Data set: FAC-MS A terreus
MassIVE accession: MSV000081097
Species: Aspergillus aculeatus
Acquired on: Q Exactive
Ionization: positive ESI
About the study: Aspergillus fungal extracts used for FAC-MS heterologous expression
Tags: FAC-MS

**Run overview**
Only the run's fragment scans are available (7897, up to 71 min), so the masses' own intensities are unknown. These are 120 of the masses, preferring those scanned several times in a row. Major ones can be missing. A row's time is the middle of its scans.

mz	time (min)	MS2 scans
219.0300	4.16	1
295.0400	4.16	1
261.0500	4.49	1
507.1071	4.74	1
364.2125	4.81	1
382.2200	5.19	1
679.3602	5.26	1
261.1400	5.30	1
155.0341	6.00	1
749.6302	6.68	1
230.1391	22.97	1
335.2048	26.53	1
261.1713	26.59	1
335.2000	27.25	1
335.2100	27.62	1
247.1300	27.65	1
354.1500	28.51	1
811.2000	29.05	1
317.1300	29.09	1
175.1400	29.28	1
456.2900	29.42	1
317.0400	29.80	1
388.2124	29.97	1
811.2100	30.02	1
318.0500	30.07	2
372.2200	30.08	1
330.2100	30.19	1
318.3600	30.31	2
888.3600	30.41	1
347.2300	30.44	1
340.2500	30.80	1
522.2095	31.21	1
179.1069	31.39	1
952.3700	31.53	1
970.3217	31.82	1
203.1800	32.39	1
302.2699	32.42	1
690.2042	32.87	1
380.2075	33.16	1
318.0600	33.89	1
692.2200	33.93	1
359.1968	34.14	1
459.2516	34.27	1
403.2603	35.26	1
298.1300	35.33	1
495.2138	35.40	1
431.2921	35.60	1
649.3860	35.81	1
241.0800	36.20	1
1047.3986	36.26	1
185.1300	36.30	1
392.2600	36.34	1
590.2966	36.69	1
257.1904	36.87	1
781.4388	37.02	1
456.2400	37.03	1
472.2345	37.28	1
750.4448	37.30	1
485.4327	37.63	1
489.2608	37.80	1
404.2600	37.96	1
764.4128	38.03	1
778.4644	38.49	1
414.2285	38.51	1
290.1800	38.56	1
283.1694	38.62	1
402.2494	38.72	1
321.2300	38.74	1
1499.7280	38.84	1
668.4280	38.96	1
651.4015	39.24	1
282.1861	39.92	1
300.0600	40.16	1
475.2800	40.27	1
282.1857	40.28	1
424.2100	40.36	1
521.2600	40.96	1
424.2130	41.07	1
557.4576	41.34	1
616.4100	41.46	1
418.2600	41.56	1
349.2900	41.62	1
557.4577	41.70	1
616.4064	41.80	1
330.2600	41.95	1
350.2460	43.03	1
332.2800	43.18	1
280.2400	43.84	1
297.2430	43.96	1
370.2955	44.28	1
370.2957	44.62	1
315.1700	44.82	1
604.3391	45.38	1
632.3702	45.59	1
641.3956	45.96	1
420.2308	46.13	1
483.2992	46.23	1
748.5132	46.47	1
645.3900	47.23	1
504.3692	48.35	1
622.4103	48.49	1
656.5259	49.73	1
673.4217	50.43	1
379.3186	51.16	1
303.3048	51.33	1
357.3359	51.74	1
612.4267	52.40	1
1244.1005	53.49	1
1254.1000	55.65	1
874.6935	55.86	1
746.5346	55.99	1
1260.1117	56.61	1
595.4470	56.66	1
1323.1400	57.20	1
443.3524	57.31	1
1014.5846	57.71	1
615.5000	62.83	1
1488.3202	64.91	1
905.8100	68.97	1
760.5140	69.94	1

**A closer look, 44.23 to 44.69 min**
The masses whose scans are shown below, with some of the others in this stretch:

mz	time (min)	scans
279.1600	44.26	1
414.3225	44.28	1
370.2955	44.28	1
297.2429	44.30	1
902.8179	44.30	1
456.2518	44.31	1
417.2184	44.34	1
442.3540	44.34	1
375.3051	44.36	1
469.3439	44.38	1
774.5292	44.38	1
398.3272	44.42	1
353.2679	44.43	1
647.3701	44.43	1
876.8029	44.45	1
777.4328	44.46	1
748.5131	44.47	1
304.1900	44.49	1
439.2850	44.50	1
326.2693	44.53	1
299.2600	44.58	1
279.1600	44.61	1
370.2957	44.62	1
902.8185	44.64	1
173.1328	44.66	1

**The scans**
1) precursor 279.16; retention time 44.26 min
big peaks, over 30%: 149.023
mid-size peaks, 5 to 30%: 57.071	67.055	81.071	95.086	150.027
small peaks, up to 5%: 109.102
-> Formula C16H22O4, ion [M+H]+. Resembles Dibutyl phthalate (C(=O)(OCCCC)c1ccccc1C(=O)OCCCC) but not peak for peak; possibly an isomer. Alternative with the same formula: Diisobutyl phthalate (CC(C)COC(=O)c1ccccc1C(=O)OCC(C)C). Belongs to Benzenoids > Benzene and substituted derivatives.
Assigned peaks:
- 149.023 C8H5O3+ (loss of C8H18O)
- 109.102 C8H13+ (loss of C8H10O4)
- 95.086 C7H11+ (loss of C9H12O4)
- 81.071 C6H9+ (loss of C10H14O4)
- 67.055 C5H7+
- 57.071 C4H9+

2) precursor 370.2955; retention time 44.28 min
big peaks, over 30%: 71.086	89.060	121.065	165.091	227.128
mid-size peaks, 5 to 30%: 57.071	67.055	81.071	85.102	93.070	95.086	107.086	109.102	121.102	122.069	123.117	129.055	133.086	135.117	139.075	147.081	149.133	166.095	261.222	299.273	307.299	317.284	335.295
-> Tentative: MG 18:3 (C21H36O4, [M+NH4]+). Compound class: monoacylglycerol.
Assigned peaks:
- 227.128 C12H19O4+ (loss of C9H21N)
- 165.091 C10H13O2+
- 147.081 C10H11O+
- 139.075 C8H11O2+
- 121.065 C8H9O+
- 93.070 C7H9+
- 85.102 C6H13+
- 71.086 C5H11+
- 57.071 C4H9+

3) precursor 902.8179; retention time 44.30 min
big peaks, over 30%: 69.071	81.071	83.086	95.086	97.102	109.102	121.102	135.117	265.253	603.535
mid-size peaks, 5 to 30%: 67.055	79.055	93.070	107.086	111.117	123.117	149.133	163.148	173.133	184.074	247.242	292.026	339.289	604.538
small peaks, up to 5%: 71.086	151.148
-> triacylglycerol; TG 54:3; C57H104O6; [M+NH4]+.
Assigned peaks:
- 603.535 C39H71O4+
- 265.253 C18H33O+
- 247.242 C18H31+
- 163.148 C12H19+
- 151.148 C11H19+
- 149.133 C11H17+
- 123.117 C9H15+
- 121.102 C9H13+
- 111.117 C8H15+
- 109.102 C8H13+
- 107.086 C8H11+
- 97.102 C7H13+
- 95.086 C7H11+
- 93.070 C7H9+
- 83.086 C6H11+
- 81.071 C6H9+
- 79.055 C6H7+
- 71.086 C5H11+
- 69.071 C5H9+
- 67.055 C5H7+

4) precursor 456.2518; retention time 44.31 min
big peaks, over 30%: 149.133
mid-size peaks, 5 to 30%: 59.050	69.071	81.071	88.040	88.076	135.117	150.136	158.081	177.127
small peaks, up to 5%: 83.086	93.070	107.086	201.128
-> By mass alone: 149.133 C11H17+, 88.076 C4H10NO+, 88.040 C3H6NO2+, 81.071 C6H9+, 69.071 C5H9+, 59.050 C3H7O+.

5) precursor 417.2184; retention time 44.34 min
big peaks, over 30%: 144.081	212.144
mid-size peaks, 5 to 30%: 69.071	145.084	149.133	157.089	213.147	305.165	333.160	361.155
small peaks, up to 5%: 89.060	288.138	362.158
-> By mass alone: 149.133 C11H17+, 144.081 C10H10N+, 69.071 C5H9+.

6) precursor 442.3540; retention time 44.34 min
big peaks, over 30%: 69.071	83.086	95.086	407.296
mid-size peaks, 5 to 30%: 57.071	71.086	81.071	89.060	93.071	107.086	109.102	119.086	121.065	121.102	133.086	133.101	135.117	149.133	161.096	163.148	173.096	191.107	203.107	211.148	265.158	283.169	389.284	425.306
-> By mass alone: 163.148 C12H19+, 149.133 C11H17+, 133.101 C10H13+, 121.102 C9H13+, 121.065 C8H9O+, 119.086 C9H11+, 109.102 C8H13+, 107.086 C8H11+, 95.086 C7H11+, 93.071 C7H9+, 89.060 C4H9O2+, 83.086 C6H11+, 81.071 C6H9+, 71.086 C5H11+, 69.071 C5H9+, 57.071 C4H9+. Possible markers: 89.060 (polyethylene glycol unit).

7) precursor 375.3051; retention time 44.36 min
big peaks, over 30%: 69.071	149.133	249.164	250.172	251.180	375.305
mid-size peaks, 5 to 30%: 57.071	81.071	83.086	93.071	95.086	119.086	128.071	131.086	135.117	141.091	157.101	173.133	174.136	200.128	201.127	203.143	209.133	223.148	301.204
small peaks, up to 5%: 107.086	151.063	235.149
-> By mass alone: 157.101 C12H13+, 149.133 C11H17+, 131.086 C10H11+, 119.086 C9H11+, 107.086 C8H11+, 95.086 C7H11+, 93.071 C7H9+, 83.086 C6H11+, 81.071 C6H9+, 69.071 C5H9+, 57.071 C4H9+.

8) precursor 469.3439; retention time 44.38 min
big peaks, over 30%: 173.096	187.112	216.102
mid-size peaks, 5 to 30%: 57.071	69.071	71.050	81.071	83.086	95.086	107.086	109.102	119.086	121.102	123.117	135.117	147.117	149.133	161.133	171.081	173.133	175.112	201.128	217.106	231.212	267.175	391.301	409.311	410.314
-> By mass alone: 161.133 C12H17+, 149.133 C11H17+, 147.117 C11H15+, 123.117 C9H15+, 121.102 C9H13+, 119.086 C9H11+, 109.102 C8H13+, 107.086 C8H11+, 95.086 C7H11+, 83.086 C6H11+, 81.071 C6H9+, 71.050 C4H7O+, 69.071 C5H9+, 57.071 C4H9+.

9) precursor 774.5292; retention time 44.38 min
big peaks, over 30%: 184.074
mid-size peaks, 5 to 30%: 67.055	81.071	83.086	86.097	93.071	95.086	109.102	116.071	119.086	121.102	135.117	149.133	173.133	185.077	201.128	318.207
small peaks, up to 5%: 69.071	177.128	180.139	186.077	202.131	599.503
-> By mass alone: 149.133 C11H17+, 121.102 C9H13+, 119.086 C9H11+, 116.071 C5H10NO2+, 109.102 C8H13+, 95.086 C7H11+, 93.071 C7H9+, 86.097 C5H12N+, 83.086 C6H11+, 81.071 C6H9+, 67.055 C5H7+.

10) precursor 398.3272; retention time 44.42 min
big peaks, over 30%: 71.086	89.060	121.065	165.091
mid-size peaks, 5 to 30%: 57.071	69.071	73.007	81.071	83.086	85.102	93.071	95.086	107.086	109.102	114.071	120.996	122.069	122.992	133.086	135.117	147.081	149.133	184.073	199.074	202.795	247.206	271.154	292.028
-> By mass alone: 149.133 C11H17+, 121.065 C8H9O+, 109.102 C8H13+, 107.086 C8H11+, 95.086 C7H11+, 93.071 C7H9+, 89.060 C4H9O2+, 85.102 C6H13+, 83.086 C6H11+, 81.071 C6H9+, 71.086 C5H11+, 69.071 C5H9+, 57.071 C4H9+. Possible markers: 89.060 (polyethylene glycol unit).

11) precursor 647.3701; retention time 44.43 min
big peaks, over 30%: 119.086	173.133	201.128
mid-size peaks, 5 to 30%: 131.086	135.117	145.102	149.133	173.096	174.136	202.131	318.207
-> By mass alone: 149.133 C11H17+, 145.102 C11H13+, 131.086 C10H11+, 119.086 C9H11+.

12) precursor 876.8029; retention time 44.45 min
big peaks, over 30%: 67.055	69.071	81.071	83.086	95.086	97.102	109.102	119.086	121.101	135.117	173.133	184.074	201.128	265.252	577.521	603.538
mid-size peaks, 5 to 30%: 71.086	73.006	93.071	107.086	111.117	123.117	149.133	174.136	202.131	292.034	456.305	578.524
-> Level 3: TG 52:2 | C55H102O6 | [M+NH4]+.
Assigned peaks:
- 603.538 C39H71O4+
- 577.521 C37H69O4+
- 201.128 C14H17O+
- 149.133 C11H17+
- 123.117 C9H15+
- 121.101 C9H13+
- 119.086 C9H11+
- 111.117 C8H15+
- 109.102 C8H13+
- 107.086 C8H11+
- 97.102 C7H13+
- 95.086 C7H11+
- 93.071 C7H9+
- 83.086 C6H11+
- 81.071 C6H9+
- 71.086 C5H11+
- 69.071 C5H9+
- 67.055 C5H7+

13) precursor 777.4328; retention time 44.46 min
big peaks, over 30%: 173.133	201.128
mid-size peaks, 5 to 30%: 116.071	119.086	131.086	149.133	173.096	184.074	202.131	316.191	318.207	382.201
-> By mass alone: 149.133 C11H17+, 131.086 C10H11+, 119.086 C9H11+, 116.071 C5H10NO2+.

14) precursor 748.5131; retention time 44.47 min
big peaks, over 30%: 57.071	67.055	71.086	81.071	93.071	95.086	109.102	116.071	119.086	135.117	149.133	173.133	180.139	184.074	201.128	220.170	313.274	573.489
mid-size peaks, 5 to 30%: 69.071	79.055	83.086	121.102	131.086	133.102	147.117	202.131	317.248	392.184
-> By mass alone: 149.133 C11H17+, 147.117 C11H15+, 133.102 C10H13+, 131.086 C10H11+, 121.102 C9H13+, 119.086 C9H11+, 116.071 C5H10NO2+, 109.102 C8H13+, 95.086 C7H11+, 93.071 C7H9+, 83.086 C6H11+, 81.071 C6H9+, 79.055 C6H7+, 71.086 C5H11+, 69.071 C5H9+, 67.055 C5H7+, 57.071 C4H9+.

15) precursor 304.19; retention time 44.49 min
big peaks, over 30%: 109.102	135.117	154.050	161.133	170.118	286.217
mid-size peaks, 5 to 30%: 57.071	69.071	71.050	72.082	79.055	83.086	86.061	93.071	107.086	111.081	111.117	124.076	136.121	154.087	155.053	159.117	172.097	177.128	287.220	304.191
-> By mass alone: 161.133 C12H17+, 159.117 C12H15+, 124.076 C7H10NO+, 111.117 C8H15+, 111.081 C7H11O+, 109.102 C8H13+, 107.086 C8H11+, 93.071 C7H9+, 86.061 C4H8NO+, 83.086 C6H11+, 79.055 C6H7+, 72.082 C4H10N+, 71.050 C4H7O+, 69.071 C5H9+, 57.071 C4H9+.

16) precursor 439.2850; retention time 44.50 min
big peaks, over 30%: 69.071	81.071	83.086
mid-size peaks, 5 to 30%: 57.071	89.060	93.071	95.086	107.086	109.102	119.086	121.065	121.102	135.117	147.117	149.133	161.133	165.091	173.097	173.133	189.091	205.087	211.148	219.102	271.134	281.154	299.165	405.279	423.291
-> By mass alone: 161.133 C12H17+, 149.133 C11H17+, 147.117 C11H15+, 121.102 C9H13+, 121.065 C8H9O+, 119.086 C9H11+, 109.102 C8H13+, 107.086 C8H11+, 95.086 C7H11+, 93.071 C7H9+, 89.060 C4H9O2+, 83.086 C6H11+, 81.071 C6H9+, 69.071 C5H9+, 57.071 C4H9+.

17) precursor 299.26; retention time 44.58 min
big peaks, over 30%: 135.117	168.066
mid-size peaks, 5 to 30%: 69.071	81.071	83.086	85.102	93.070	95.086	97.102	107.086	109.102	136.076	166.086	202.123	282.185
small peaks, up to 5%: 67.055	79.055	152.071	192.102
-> By mass alone: 109.102 C8H13+, 97.102 C7H13+, 95.086 C7H11+, 93.070 C7H9+, 85.102 C6H13+, 83.086 C6H11+, 81.071 C6H9+, 69.071 C5H9+.

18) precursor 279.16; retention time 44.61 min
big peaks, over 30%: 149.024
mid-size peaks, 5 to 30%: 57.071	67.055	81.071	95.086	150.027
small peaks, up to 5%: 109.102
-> [M+H]+ of C16H22O4. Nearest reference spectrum Dibutyl phthalate, CCCCOC(=O)c1ccccc1C(=O)OCCCC; the fit is partial, so an isomer is as likely. The spectrum does not separate it from Diisobutyl phthalate (CC(C)COC(=O)c1ccccc1C(=O)OCC(C)C).
Assigned peaks:
- 149.024 C8H5O3+ (loss of C8H18O)
- 109.102 C8H13+ (loss of C8H10O4)
- 95.086 C7H11+ (loss of C9H12O4)
- 81.071 C6H9+ (loss of C10H14O4)
- 67.055 C5H7+
- 57.071 C4H9+

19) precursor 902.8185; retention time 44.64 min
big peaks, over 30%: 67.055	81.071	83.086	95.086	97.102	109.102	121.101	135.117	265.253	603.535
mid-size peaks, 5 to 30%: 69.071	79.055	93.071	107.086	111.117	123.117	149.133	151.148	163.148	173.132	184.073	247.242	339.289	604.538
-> Level 3: TG 54:3 | C57H104O6 | [M+NH4]+.
Assigned peaks:
- 603.535 C39H71O4+
- 265.253 C18H33O+
- 247.242 C18H31+
- 163.148 C12H19+
- 151.148 C11H19+
- 149.133 C11H17+
- 123.117 C9H15+
- 121.101 C9H13+
- 111.117 C8H15+
- 109.102 C8H13+
- 107.086 C8H11+
- 97.102 C7H13+
- 95.086 C7H11+
- 93.071 C7H9+
- 83.086 C6H11+
- 81.071 C6H9+
- 79.055 C6H7+
- 69.071 C5H9+
- 67.055 C5H7+

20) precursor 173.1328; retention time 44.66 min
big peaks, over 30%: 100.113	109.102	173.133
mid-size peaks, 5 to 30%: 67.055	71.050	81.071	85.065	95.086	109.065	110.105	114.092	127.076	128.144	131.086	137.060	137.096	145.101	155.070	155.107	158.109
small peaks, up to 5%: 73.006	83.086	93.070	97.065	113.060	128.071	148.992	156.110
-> By mass alone: 145.101 C11H13+, 131.086 C10H11+, 95.086 C7H11+, 81.071 C6H9+, 67.055 C5H7+.

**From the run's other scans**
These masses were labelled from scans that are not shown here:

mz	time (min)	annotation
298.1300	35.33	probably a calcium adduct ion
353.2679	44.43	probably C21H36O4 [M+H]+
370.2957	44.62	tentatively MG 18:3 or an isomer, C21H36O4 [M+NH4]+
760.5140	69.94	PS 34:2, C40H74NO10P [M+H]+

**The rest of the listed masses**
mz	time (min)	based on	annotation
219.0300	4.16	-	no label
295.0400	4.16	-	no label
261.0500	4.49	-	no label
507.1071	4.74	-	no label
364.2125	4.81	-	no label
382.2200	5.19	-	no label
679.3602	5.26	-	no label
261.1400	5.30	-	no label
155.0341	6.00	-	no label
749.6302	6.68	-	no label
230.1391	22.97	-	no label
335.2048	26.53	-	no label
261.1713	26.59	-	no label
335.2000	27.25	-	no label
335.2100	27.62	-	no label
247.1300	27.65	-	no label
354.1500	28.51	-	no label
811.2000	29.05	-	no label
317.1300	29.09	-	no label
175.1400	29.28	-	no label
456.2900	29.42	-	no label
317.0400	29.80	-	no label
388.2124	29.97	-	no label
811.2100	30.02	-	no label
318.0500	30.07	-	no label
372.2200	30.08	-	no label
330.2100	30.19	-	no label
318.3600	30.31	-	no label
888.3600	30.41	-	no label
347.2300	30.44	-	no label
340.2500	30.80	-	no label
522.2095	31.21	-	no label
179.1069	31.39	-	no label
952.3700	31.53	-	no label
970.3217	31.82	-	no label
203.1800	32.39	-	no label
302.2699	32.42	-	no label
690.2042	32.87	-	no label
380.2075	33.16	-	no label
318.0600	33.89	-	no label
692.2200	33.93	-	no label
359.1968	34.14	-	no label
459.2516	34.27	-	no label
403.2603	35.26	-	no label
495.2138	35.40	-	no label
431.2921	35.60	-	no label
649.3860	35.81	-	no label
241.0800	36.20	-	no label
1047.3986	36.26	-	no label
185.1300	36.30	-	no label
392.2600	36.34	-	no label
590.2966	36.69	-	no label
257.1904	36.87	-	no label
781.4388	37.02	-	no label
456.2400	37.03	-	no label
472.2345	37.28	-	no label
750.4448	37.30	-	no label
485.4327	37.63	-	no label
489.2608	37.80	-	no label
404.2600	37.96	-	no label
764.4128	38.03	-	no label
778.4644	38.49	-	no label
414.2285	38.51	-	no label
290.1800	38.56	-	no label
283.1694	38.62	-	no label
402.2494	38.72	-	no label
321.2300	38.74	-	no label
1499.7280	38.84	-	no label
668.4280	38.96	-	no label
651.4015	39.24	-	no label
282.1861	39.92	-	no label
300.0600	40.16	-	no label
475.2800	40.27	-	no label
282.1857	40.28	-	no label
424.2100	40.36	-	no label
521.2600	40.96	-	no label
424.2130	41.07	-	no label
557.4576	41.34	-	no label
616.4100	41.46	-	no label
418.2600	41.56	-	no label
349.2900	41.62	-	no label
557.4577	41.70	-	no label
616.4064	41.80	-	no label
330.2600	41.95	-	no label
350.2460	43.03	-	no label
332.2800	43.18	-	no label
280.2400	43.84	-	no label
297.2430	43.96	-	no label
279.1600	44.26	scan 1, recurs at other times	tentatively Dibutyl phthalate or an isomer, C16H22O4 [M+H]+, usually a lab contaminant (perhaps background, or a peak's tail)
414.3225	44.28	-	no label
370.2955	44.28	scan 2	tentatively MG 18:3 or an isomer, C21H36O4 [M+NH4]+
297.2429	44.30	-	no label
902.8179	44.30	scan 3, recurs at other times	TG 54:3, C57H104O6 [M+NH4]+ (perhaps background, or a peak's tail)
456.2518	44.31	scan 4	no label
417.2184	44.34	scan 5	no label
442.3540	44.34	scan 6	no label
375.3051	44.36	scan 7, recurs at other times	no label (perhaps background, or a peak's tail)
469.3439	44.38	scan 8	no label
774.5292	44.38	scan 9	no label
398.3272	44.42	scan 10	no label
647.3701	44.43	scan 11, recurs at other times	no label (perhaps background, or a peak's tail)
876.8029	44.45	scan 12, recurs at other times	TG 52:2, C55H102O6 [M+NH4]+ (perhaps background, or a peak's tail)
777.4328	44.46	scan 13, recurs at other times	no label (perhaps background, or a peak's tail)
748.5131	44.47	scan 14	no label
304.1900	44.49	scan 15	no label
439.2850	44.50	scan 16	no label
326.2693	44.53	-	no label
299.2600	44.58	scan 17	no label
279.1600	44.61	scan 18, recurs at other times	tentatively Dibutyl phthalate or an isomer, C16H22O4 [M+H]+, usually a lab contaminant (perhaps background, or a peak's tail)
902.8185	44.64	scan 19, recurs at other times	TG 54:3, C57H104O6 [M+NH4]+ (perhaps background, or a peak's tail)
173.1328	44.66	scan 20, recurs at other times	no label (perhaps background, or a peak's tail)
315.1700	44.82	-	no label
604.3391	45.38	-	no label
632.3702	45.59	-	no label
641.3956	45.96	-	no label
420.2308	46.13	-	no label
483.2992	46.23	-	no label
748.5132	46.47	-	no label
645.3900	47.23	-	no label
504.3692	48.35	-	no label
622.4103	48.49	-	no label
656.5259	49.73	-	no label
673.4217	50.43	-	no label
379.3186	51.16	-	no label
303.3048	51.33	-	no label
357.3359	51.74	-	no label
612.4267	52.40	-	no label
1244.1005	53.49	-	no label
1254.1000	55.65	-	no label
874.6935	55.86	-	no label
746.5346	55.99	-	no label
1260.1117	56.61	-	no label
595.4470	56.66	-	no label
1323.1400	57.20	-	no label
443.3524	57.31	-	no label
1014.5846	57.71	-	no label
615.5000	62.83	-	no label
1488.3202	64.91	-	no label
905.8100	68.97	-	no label